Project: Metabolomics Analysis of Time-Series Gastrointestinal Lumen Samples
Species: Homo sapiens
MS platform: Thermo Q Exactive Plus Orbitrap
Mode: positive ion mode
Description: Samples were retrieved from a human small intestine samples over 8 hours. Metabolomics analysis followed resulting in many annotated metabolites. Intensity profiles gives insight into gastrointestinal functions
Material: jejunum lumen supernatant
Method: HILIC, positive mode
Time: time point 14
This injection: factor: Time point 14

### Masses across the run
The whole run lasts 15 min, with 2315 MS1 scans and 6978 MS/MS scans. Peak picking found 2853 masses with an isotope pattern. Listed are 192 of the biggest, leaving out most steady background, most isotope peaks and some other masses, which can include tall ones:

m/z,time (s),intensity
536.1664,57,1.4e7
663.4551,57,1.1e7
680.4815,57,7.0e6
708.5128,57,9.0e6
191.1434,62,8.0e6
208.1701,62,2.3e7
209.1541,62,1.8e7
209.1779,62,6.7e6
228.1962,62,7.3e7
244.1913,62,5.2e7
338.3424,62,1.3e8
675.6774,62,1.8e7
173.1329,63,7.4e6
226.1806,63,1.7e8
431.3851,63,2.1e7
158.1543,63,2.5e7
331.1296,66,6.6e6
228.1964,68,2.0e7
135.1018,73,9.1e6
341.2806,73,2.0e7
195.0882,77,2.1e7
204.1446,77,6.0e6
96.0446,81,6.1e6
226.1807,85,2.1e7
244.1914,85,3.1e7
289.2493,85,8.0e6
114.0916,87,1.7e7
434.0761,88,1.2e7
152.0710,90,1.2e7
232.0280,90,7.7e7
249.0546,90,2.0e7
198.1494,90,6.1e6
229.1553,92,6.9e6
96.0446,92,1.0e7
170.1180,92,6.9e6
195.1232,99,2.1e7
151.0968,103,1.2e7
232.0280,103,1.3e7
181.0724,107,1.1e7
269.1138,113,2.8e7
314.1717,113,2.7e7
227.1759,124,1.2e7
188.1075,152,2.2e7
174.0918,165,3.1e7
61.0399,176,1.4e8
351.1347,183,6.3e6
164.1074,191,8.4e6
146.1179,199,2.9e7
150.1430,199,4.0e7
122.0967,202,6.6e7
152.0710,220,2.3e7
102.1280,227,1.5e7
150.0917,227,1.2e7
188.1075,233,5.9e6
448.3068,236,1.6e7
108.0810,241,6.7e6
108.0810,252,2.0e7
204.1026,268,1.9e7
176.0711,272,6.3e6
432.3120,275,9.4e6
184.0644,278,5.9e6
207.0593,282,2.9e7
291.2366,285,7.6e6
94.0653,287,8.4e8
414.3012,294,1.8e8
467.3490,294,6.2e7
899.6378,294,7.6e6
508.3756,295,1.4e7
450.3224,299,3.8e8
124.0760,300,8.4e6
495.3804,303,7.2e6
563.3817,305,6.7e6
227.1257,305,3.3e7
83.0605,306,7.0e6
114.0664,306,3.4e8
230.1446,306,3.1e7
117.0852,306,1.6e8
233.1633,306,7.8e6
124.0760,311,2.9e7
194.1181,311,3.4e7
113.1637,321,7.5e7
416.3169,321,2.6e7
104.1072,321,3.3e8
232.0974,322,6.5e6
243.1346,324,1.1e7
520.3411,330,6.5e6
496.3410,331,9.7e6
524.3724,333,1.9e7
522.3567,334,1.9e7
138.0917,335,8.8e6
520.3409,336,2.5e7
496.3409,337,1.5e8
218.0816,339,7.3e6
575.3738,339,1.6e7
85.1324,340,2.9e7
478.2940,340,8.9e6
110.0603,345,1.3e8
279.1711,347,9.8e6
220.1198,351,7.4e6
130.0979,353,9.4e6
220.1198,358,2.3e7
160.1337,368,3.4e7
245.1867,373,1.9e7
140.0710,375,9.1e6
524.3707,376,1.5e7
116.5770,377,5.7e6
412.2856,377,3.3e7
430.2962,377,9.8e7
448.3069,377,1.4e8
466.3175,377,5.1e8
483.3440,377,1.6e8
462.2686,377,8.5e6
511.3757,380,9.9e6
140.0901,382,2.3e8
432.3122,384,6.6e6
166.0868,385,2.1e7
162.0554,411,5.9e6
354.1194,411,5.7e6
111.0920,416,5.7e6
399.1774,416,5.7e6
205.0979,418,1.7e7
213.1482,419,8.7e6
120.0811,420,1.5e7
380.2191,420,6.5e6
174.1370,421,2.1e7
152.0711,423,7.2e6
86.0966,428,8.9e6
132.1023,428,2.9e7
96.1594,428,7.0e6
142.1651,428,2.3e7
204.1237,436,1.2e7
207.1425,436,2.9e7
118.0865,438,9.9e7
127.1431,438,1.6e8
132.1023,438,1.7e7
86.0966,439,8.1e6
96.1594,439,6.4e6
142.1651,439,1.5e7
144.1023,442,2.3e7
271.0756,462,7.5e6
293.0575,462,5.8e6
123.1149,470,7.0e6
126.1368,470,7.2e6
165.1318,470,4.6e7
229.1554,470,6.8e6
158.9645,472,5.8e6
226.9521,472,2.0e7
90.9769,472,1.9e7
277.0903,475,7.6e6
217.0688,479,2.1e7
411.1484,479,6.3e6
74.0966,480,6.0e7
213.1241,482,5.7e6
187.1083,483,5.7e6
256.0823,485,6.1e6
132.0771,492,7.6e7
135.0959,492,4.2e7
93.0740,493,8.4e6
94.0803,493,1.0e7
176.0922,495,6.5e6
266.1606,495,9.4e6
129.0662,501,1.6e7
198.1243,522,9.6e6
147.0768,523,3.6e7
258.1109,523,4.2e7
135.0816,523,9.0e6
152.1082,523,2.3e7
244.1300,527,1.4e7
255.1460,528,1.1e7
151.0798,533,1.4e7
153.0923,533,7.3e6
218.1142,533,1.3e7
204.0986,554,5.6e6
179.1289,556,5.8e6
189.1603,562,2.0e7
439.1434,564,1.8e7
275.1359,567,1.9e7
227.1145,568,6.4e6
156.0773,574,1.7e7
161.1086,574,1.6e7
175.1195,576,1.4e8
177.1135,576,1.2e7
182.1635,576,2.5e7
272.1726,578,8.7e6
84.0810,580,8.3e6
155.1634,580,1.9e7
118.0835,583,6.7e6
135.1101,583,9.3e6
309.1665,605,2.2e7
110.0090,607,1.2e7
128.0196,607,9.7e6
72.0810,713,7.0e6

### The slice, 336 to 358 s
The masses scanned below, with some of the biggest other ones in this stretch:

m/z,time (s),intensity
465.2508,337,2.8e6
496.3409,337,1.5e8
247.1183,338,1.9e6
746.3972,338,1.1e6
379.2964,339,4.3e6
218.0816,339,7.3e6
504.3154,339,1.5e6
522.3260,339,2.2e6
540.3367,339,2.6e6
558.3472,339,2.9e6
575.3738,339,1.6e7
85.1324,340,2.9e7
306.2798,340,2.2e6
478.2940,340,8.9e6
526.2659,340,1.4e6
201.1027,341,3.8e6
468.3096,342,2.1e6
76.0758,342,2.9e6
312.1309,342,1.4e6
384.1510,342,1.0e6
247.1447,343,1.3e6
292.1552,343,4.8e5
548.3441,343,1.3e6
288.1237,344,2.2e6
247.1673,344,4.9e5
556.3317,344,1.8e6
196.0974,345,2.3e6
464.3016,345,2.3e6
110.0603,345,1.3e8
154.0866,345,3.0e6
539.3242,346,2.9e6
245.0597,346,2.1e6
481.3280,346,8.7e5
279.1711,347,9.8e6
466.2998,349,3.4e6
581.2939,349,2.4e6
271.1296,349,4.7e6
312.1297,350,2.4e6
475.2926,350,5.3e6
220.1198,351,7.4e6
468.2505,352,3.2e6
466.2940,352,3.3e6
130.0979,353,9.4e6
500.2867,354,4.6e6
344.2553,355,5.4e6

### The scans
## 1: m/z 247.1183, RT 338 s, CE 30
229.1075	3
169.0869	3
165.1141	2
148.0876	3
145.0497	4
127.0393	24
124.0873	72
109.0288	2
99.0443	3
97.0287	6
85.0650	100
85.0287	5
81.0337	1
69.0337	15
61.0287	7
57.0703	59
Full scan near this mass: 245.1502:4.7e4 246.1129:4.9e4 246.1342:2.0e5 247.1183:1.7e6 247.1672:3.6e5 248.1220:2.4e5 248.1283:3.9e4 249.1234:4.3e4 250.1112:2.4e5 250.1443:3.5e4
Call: The ion is C11H19O6+.
Fragment ions:
  57.0703 C4H9+ (loss of C7H10O6)
  61.0287 C2H5O2+ (loss of C9H14O4)
  69.0337 C4H5O+ (loss of C7H14O5)
  85.0287 C4H5O2+ (loss of C7H14O4)
  85.0650 C5H9O+ (loss of C6H10O5)
  97.0287 C5H5O2+ (loss of C6H14O4)
  127.0393 C6H7O3+ (loss of C5H12O3)
  145.0497 C6H9O4+ (loss of C5H10O2)

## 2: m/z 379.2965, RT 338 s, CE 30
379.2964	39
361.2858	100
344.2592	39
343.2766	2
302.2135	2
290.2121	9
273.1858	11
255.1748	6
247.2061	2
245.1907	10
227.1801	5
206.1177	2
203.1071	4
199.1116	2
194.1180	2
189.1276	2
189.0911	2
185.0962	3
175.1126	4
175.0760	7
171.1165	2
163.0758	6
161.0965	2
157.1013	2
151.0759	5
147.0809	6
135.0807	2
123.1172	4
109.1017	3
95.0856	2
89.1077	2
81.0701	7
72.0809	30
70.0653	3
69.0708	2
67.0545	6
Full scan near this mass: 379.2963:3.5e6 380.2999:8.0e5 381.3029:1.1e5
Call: The ion is C22H39N2O3+.
Fragment ions:
  67.0545 C5H7+
  72.0809 C4H10N+
  81.0701 C6H9+
  123.1172 C9H15+
  147.0809 C10H11O+
  151.0759 C9H11O2+
  163.0758 C10H11O2+
  175.0760 C11H11O2+
  245.1907 C17H25O+ (loss of C5H14N2O2)
  290.2121 C18H28NO2+ (loss of C4H11NO)
  344.2592 C22H34NO2+ (loss of H2O + NH3)
  361.2858 C22H37N2O2+ (loss of H2O)
  379.2964 C22H39N2O3+ precursor

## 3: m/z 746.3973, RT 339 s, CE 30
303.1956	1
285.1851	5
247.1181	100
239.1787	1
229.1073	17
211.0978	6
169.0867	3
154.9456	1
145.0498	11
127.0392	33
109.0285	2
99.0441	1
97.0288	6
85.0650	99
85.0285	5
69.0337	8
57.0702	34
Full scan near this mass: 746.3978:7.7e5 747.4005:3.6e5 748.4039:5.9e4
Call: Ion C36H60NO15+, likely [M+NH4]+ of C36H56O15; structure open. Class: Prenol lipids.
Fragment ions:
  57.0702 C4H9+
  69.0337 C4H5O+
  85.0285 C4H5O2+
  85.0650 C5H9O+
  97.0288 C5H5O2+
  127.0392 C6H7O3+
  145.0498 C6H9O4+
  211.0978 C11H15O4+
  229.1073 C11H17O5+
  247.1181 C11H19O6+
  285.1851 C19H25O2+
Structure candidates for C36H56O15 [M+NH4]+, most likely first:
  C=C1C2CCC3C4(C)CC(OC5OC(CO)C(O)C(OC6OC(CO)C(O)C(O)C6O)C5OC(=O)CC(C)C)CC(C(=O)O)C4CCC3(C2)C1O, p=0.17
  C=C1C2CCC3C4(C)CC(OC5OC(CO)C(OC6OC(CO)C(O)C(O)C6O)C(O)C5OC(=O)CC(C)C)CC(C(=O)O)C4CCC3(C2)C1O, p=0.10
  not listed, p=0.73

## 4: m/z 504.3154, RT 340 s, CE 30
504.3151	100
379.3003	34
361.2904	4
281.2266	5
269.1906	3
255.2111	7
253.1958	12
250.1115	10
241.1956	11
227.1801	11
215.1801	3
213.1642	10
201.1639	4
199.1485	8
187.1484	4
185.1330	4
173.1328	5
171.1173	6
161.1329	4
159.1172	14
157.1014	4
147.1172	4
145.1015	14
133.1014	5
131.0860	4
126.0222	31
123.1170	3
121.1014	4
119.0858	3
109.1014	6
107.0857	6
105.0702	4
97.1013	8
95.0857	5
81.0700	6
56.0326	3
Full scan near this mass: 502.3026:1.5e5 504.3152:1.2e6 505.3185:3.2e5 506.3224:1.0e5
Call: Level 4: C29H46NO4S+.
Fragment ions:
  81.0700 C6H9+
  95.0857 C7H11+
  97.1013 C7H13+
  105.0702 C8H9+
  107.0857 C8H11+
  109.1014 C8H13+
  119.0858 C9H11+
  121.1014 C9H13+
  123.1170 C9H15+
  126.0222 C2H8NO3S+
  131.0860 C10H11+
  133.1014 C10H13+
  145.1015 C11H13+
  147.1172 C11H15+
  157.1014 C12H13+
  159.1172 C12H15+
  161.1329 C12H17+
  171.1173 C13H15+
  173.1328 C13H17+
  185.1330 C14H17+
  187.1484 C14H19+
  199.1485 C15H19+
  201.1639 C15H21+
  213.1642 C16H21+
  215.1801 C16H23+
  227.1801 C17H23+
  241.1956 C18H25+
  250.1115 C10H20NO4S+
  253.1958 C19H25+
  255.2111 C19H27+
  269.1906 C19H25O+
  281.2266 C21H29+
  361.2904 C27H37+
  379.3003 C27H39O+ (loss of C2H7NO3S)
  504.3151 C29H46NO4S+ precursor

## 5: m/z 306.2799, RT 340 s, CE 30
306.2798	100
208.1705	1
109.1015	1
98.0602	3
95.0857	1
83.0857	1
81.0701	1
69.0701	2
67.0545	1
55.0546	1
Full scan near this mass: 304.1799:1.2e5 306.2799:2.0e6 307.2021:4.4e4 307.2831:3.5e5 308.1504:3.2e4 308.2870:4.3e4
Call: The ion is C20H36NO+.
Fragment ions:
  55.0546 C4H7+
  67.0545 C5H7+
  69.0701 C5H9+
  81.0701 C6H9+
  83.0857 C6H11+
  95.0857 C7H11+
  98.0602 C5H8NO+
  109.1015 C8H13+ (loss of C12H23NO)
  208.1705 C13H22NO+ (loss of C7H14)
  306.2798 C20H36NO+ precursor

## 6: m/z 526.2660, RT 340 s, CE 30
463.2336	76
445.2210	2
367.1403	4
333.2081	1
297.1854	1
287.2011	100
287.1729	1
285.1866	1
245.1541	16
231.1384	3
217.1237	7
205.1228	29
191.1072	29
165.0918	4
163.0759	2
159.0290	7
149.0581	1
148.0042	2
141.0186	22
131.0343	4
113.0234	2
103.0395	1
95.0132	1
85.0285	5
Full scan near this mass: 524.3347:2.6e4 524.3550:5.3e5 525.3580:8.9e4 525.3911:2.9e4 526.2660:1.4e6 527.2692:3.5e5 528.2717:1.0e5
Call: Tentative composition C26H40NO10+. Class: Prenol lipids.
Fragment ions:
  85.0285 C4H5O2+
  141.0186 C6H5O4+
  159.0290 C6H7O5+
  165.0918 C10H13O2+
  191.1072 C12H15O2+
  205.1228 C13H17O2+
  217.1237 C14H17O2+
  245.1541 C16H21O2+
  287.2011 C19H27O2+
  367.1403 C18H23O8+ (loss of C8H17NO2)
  463.2336 C25H35O8+ (loss of CH5NO2)

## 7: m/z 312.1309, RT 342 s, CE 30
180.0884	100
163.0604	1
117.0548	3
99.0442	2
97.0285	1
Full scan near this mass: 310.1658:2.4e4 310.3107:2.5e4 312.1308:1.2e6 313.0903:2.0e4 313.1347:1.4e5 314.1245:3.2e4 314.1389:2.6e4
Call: The ion is C12H18N5O5+.
Fragment ions:
  180.0884 C7H10N5O+ (loss of C5H8O4)
Structure candidates for C12H17N5O5 [M+H]+, most likely first:
  N2,N2-Dimethylguanosine, CN(C)c1nc2c(ncn2C2OC(CO)C(O)C2O)c(=O)[nH]1, p=0.14
  not listed, p=0.86

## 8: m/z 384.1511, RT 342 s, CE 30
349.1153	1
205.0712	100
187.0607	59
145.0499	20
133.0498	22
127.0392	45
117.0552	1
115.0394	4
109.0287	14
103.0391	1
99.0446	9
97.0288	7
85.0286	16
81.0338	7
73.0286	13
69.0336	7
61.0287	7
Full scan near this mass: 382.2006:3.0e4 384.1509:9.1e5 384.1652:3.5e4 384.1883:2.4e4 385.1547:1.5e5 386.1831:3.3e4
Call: Ion C14H26NO11+, likely [M+NH4]+ of C14H22O11; structure open.
Fragment ions:
  61.0287 C2H5O2+
  69.0336 C4H5O+
  73.0286 C3H5O2+
  81.0338 C5H5O+
  85.0286 C4H5O2+
  97.0288 C5H5O2+
  99.0446 C5H7O2+
  109.0287 C6H5O2+
  127.0392 C6H7O3+
  133.0498 C5H9O4+
  145.0499 C6H9O4+
  187.0607 C8H11O5+ (loss of C6H15NO6)
  205.0712 C8H13O6+ (loss of C6H13NO5)

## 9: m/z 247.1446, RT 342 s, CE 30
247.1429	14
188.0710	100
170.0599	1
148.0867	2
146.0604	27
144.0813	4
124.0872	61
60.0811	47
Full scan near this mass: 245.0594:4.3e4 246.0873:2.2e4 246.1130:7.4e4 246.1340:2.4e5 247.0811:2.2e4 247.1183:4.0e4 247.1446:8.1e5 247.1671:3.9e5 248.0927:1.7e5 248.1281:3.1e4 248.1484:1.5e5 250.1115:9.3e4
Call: The ion is C14H19N2O2+. Class: Carboxylic acids and derivatives.
Fragment ions:
  60.0811 C3H10N+ (loss of C11H9NO2)
  144.0813 C10H10N+ (loss of C4H9NO2)
  146.0604 C9H8NO+ (loss of C5H11NO)
  188.0710 C11H10NO2+ (loss of C3H9N)
  247.1429 C14H19N2O2+ precursor

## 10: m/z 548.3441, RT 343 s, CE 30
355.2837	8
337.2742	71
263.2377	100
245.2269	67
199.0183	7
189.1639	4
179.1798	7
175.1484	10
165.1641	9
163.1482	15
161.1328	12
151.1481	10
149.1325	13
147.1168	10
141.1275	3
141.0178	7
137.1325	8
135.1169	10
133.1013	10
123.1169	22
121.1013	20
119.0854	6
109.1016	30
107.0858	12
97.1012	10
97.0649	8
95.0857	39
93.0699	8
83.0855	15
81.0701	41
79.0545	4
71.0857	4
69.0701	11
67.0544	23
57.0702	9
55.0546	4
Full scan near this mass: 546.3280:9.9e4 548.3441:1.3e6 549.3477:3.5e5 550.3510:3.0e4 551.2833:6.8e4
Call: Ion C27H50NO10+, likely [M+NH4]+ of C27H46O10; structure open. Class: Fatty Acyls.
Fragment ions:
  55.0546 C4H7+
  57.0702 C4H9+
  67.0544 C5H7+
  69.0701 C5H9+
  71.0857 C5H11+
  81.0701 C6H9+
  83.0855 C6H11+
  93.0699 C7H9+
  95.0857 C7H11+
  97.0649 C6H9O+
  97.1012 C7H13+
  107.0858 C8H11+
  109.1016 C8H13+
  119.0854 C9H11+
  121.1013 C9H13+
  123.1169 C9H15+
  133.1013 C10H13+
  135.1169 C10H15+
  137.1325 C10H17+
  141.0178 C6H5O4+
  147.1168 C11H15+
  149.1325 C11H17+
  151.1481 C11H19+
  161.1328 C12H17+
  163.1482 C12H19+
  165.1641 C12H21+
  175.1484 C13H19+
  179.1798 C13H23+
  245.2269 C18H29+
  263.2377 C18H31O+
  337.2742 C21H37O3+

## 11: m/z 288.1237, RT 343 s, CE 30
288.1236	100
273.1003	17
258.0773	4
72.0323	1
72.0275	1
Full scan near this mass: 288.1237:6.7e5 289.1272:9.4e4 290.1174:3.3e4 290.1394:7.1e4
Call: Ion C16H18NO4+, likely [M+H]+ of C16H17NO4; structure open.
Fragment ions:
  258.0773 C14H12NO4+ (loss of C2H6)
  273.1003 C15H15NO4+•
  288.1236 C16H18NO4+ precursor
Structure candidates for C16H17NO4 [M+H]+, most likely first:
  7,8-dimethoxy-2,2-dimethyl-6H-pyrano[3,2-c]quinolin-5-one, COc1ccc2c3c(c(=O)[nH]c2c1OC)C=CC(C)(C)O3, p=0.10
  1,2,5,8-tetramethoxy-9H-carbazole, COc1ccc2c([nH]c3c(OC)ccc(OC)c32)c1OC, p=0.10
  1,2,7,8-tetramethoxy-9H-carbazole, COc1ccc2c([nH]c3c(OC)c(OC)ccc32)c1OC, p=0.09
  1,2,4,8-tetramethoxy-9H-carbazole, COc1cc(OC)c2c([nH]c3c(OC)cccc32)c1OC, p=0.06
  not listed, p=0.65

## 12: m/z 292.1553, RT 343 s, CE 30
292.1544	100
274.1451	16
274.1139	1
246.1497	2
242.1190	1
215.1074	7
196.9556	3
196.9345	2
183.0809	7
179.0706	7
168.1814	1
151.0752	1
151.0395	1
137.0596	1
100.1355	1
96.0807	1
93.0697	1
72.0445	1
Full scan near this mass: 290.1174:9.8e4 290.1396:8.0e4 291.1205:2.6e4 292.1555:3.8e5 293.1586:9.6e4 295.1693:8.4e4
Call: Ion C16H22NO4+, likely [M+H]+ of C16H21NO4; structure open.
Fragment ions:
  72.0445 C3H6NO+
  93.0697 C7H9+ (loss of C9H13NO4)
  96.0807 C6H10N+ (loss of C10H12O4)
  137.0596 C8H9O2+ (loss of C8H13NO2)
  151.0395 C8H7O3+ (loss of C8H15NO)
  151.0752 C9H11O2+ (loss of C7H11NO2)
  179.0706 C10H11O3+ (loss of C6H11NO)
  183.0809 C13H11O+
  215.1074 C14H15O2+ (loss of C2H7NO2)
  242.1190 C15H16NO2+
  246.1497 C15H20NO2+ (loss of CH2O2)
  274.1451 C16H20NO3+ (loss of H2O)
  292.1544 C16H22NO4+ precursor

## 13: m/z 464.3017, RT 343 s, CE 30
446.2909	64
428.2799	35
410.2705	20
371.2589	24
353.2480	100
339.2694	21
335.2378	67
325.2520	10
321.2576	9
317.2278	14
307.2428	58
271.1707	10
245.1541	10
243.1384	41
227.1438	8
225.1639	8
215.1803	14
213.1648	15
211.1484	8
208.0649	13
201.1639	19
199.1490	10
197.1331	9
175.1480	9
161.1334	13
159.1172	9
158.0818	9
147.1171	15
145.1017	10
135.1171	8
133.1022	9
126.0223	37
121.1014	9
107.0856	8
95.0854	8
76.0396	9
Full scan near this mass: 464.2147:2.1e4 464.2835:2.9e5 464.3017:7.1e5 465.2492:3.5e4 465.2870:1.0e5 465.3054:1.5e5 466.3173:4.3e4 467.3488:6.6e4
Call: Level 3: related to the [M+H]+ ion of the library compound, CC(CCC(=O)OCCN)C1CCC2C3C(O)CC4CC(O)CCC4(C)C3CC(=O)C12C, with +O -H2 (+13.9793 Da). Formula C26H41NO6, [M+H]+. The scaffold is a hypothesis.
Fragment ions:
  76.0396 C2H6NO2+
  95.0854 C7H11+
  107.0856 C8H11+
  121.1014 C9H13+
  133.1022 C10H13+
  147.1171 C11H15+
  158.0818 C7H12NO3+
  159.1172 C12H15+
  161.1334 C12H17+
  197.1331 C15H17+
  199.1490 C15H19+
  211.1484 C16H19+
  213.1648 C16H21+
  225.1639 C17H21+
  227.1438 C16H19O+
  243.1384 C16H19O2+
  245.1541 C16H21O2+
  271.1707 C18H23O2+ (loss of C8H19NO4)
  307.2428 C23H31+
  317.2278 C24H29+
  335.2378 C24H31O+
  353.2480 C24H33O2+
  371.2589 C24H35O3+ (loss of C2H7NO3)
  410.2705 C26H36NO3+ (loss of 3 H2O)
  428.2799 C26H38NO4+ (loss of 2 H2O)
  446.2909 C26H40NO5+ (loss of H2O)

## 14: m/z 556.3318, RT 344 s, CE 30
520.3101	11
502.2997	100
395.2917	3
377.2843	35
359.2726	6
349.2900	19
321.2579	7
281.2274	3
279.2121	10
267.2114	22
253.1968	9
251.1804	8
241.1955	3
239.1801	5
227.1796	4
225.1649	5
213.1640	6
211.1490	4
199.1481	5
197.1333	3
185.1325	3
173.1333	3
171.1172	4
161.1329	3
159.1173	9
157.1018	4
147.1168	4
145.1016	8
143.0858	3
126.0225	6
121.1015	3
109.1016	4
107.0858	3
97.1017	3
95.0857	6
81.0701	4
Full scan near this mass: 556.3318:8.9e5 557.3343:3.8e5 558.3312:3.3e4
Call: Ion C29H50NO7S+, likely [M+H]+ of C29H49NO7S; structure open. Class: Steroids and steroid derivatives.
Fragment ions:
  95.0857 C7H11+
  109.1016 C8H13+
  126.0225 C2H8NO3S+
  145.1016 C11H13+
  159.1173 C12H15+
  171.1172 C13H15+
  199.1481 C15H19+
  213.1640 C16H21+
  225.1649 C17H21+
  239.1801 C18H23+
  251.1804 C19H23+
  267.2114 C20H27+
  279.2121 C21H27+
  349.2900 C26H37+
  377.2843 C27H37O+
  502.2997 C29H44NO4S+ (loss of 3 H2O)
  520.3101 C29H46NO5S+ (loss of 2 H2O)

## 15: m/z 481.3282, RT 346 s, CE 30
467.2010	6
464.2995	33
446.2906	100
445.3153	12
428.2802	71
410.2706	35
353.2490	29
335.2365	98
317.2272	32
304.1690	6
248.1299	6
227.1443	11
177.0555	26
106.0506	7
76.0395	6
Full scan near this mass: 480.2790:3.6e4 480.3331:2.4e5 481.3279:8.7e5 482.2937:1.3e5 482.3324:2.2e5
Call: Elutes with scan 13, and together they fit one molecule, C26H41NO6, as [M+H]+ there and [M+NH4]+ here. Tentatively 7-oxo-glycodeoxycholate, CC(CCC(=O)NCC(=O)O)C1CCC2C3C(=O)CC4CC(O)CCC4(C)C3CC(O)C12C (C26H41NO6, [M+NH4]+). Class: Steroids and steroid derivatives.
Fragment ions:
  76.0395 C2H6NO2+
  106.0506 C3H8NO3+
  177.0555 C10H9O3+
  227.1443 C16H19O+
  317.2272 C24H29+
  353.2490 C24H33O2+
  410.2706 C26H36NO3+
  428.2802 C26H38NO4+ (loss of 2 H2O + NH3)
  446.2906 C26H40NO5+ (loss of H2O + NH3)
Structure candidates for C26H41NO6 [M+NH4]+, most likely first:
  7-oxo-glycodeoxycholate, CC(CCC(=O)NCC(=O)O)C1CCC2C3C(=O)CC4CC(O)CCC4(C)C3CC(O)C12C, p=0.59
  not listed, p=0.41

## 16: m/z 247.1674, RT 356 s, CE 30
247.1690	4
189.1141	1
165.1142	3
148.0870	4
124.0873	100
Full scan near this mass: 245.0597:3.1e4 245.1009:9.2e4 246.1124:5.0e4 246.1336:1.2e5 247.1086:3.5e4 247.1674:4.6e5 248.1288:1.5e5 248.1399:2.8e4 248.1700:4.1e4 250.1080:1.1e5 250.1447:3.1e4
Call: Tentative composition C12H19N6+.
Fragment ions:
  124.0873 C6H10N3+ (loss of C6H9N3)
  247.1690 C12H19N6+ precursor

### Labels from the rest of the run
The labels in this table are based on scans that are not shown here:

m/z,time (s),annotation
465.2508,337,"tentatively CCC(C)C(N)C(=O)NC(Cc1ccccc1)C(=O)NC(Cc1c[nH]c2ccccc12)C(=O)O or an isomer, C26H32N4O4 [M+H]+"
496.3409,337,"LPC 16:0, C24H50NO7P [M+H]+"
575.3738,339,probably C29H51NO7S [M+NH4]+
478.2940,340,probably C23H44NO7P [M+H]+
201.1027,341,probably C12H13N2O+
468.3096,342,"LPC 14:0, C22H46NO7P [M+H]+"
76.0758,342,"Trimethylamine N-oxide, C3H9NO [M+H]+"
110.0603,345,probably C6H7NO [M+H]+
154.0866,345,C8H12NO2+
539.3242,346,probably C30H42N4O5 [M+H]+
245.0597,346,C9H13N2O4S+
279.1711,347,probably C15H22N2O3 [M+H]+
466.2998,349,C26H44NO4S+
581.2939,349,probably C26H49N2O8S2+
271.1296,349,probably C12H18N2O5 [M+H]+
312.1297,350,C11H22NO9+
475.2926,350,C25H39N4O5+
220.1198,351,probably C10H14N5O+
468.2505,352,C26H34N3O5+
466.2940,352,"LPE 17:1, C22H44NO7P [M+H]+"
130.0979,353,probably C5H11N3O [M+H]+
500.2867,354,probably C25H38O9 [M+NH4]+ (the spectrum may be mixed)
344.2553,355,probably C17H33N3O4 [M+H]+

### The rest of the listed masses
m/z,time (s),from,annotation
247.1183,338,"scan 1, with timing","C11H19O6+, probably an in-source fragment of the molecule that gives 746.3972 (C36H56O15)"
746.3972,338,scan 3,probably C36H56O15 [M+NH4]+
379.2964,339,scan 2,C22H39N2O3+
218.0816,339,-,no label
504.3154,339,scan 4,C29H46NO4S+
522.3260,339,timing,probably [M+H-2H2O]+ of the molecule that gives 575.3738 (C29H51NO7S)
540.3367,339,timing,probably [M+H-H2O]+ of the molecule that gives 575.3738 (C29H51NO7S)
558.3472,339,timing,probably [M+H]+ of the molecule that gives 575.3738 (C29H51NO7S)
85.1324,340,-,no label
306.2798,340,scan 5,C20H36NO+
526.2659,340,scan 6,tentatively C26H40NO10+
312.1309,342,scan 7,C12H18N5O5+
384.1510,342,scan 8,probably C14H22O11 [M+NH4]+
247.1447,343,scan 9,C14H19N2O2+
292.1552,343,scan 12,probably C16H21NO4 [M+H]+
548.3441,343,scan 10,probably C27H46O10 [M+NH4]+
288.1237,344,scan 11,probably C16H17NO4 [M+H]+
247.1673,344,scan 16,tentatively C12H19N6+
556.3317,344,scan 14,probably C29H49NO7S [M+H]+
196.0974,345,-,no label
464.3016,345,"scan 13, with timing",probably [M+H]+ of the molecule that gives 481.3280 (tentatively 7-oxo-glycodeoxycholate)
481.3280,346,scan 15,"tentatively 7-oxo-glycodeoxycholate, C26H41NO6 [M+NH4]+"

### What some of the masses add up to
- At 338 s, 2 masses probably come from one molecule, C36H56O15: 746.3972 [M+NH4]+ and 247.1183 fragment.
- At 339 s, 4 masses probably come from one molecule, C29H51NO7S: 575.3738 [M+NH4]+, 558.3472 [M+H]+, 540.3367 [M+H-H2O]+ and 522.3260 [M+H-2H2O]+.
- At 346 s, 2 masses probably come from one molecule, tentatively 7-oxo-glycodeoxycholate (C26H41NO6): 481.3280 [M+NH4]+ and 464.3016 [M+H]+.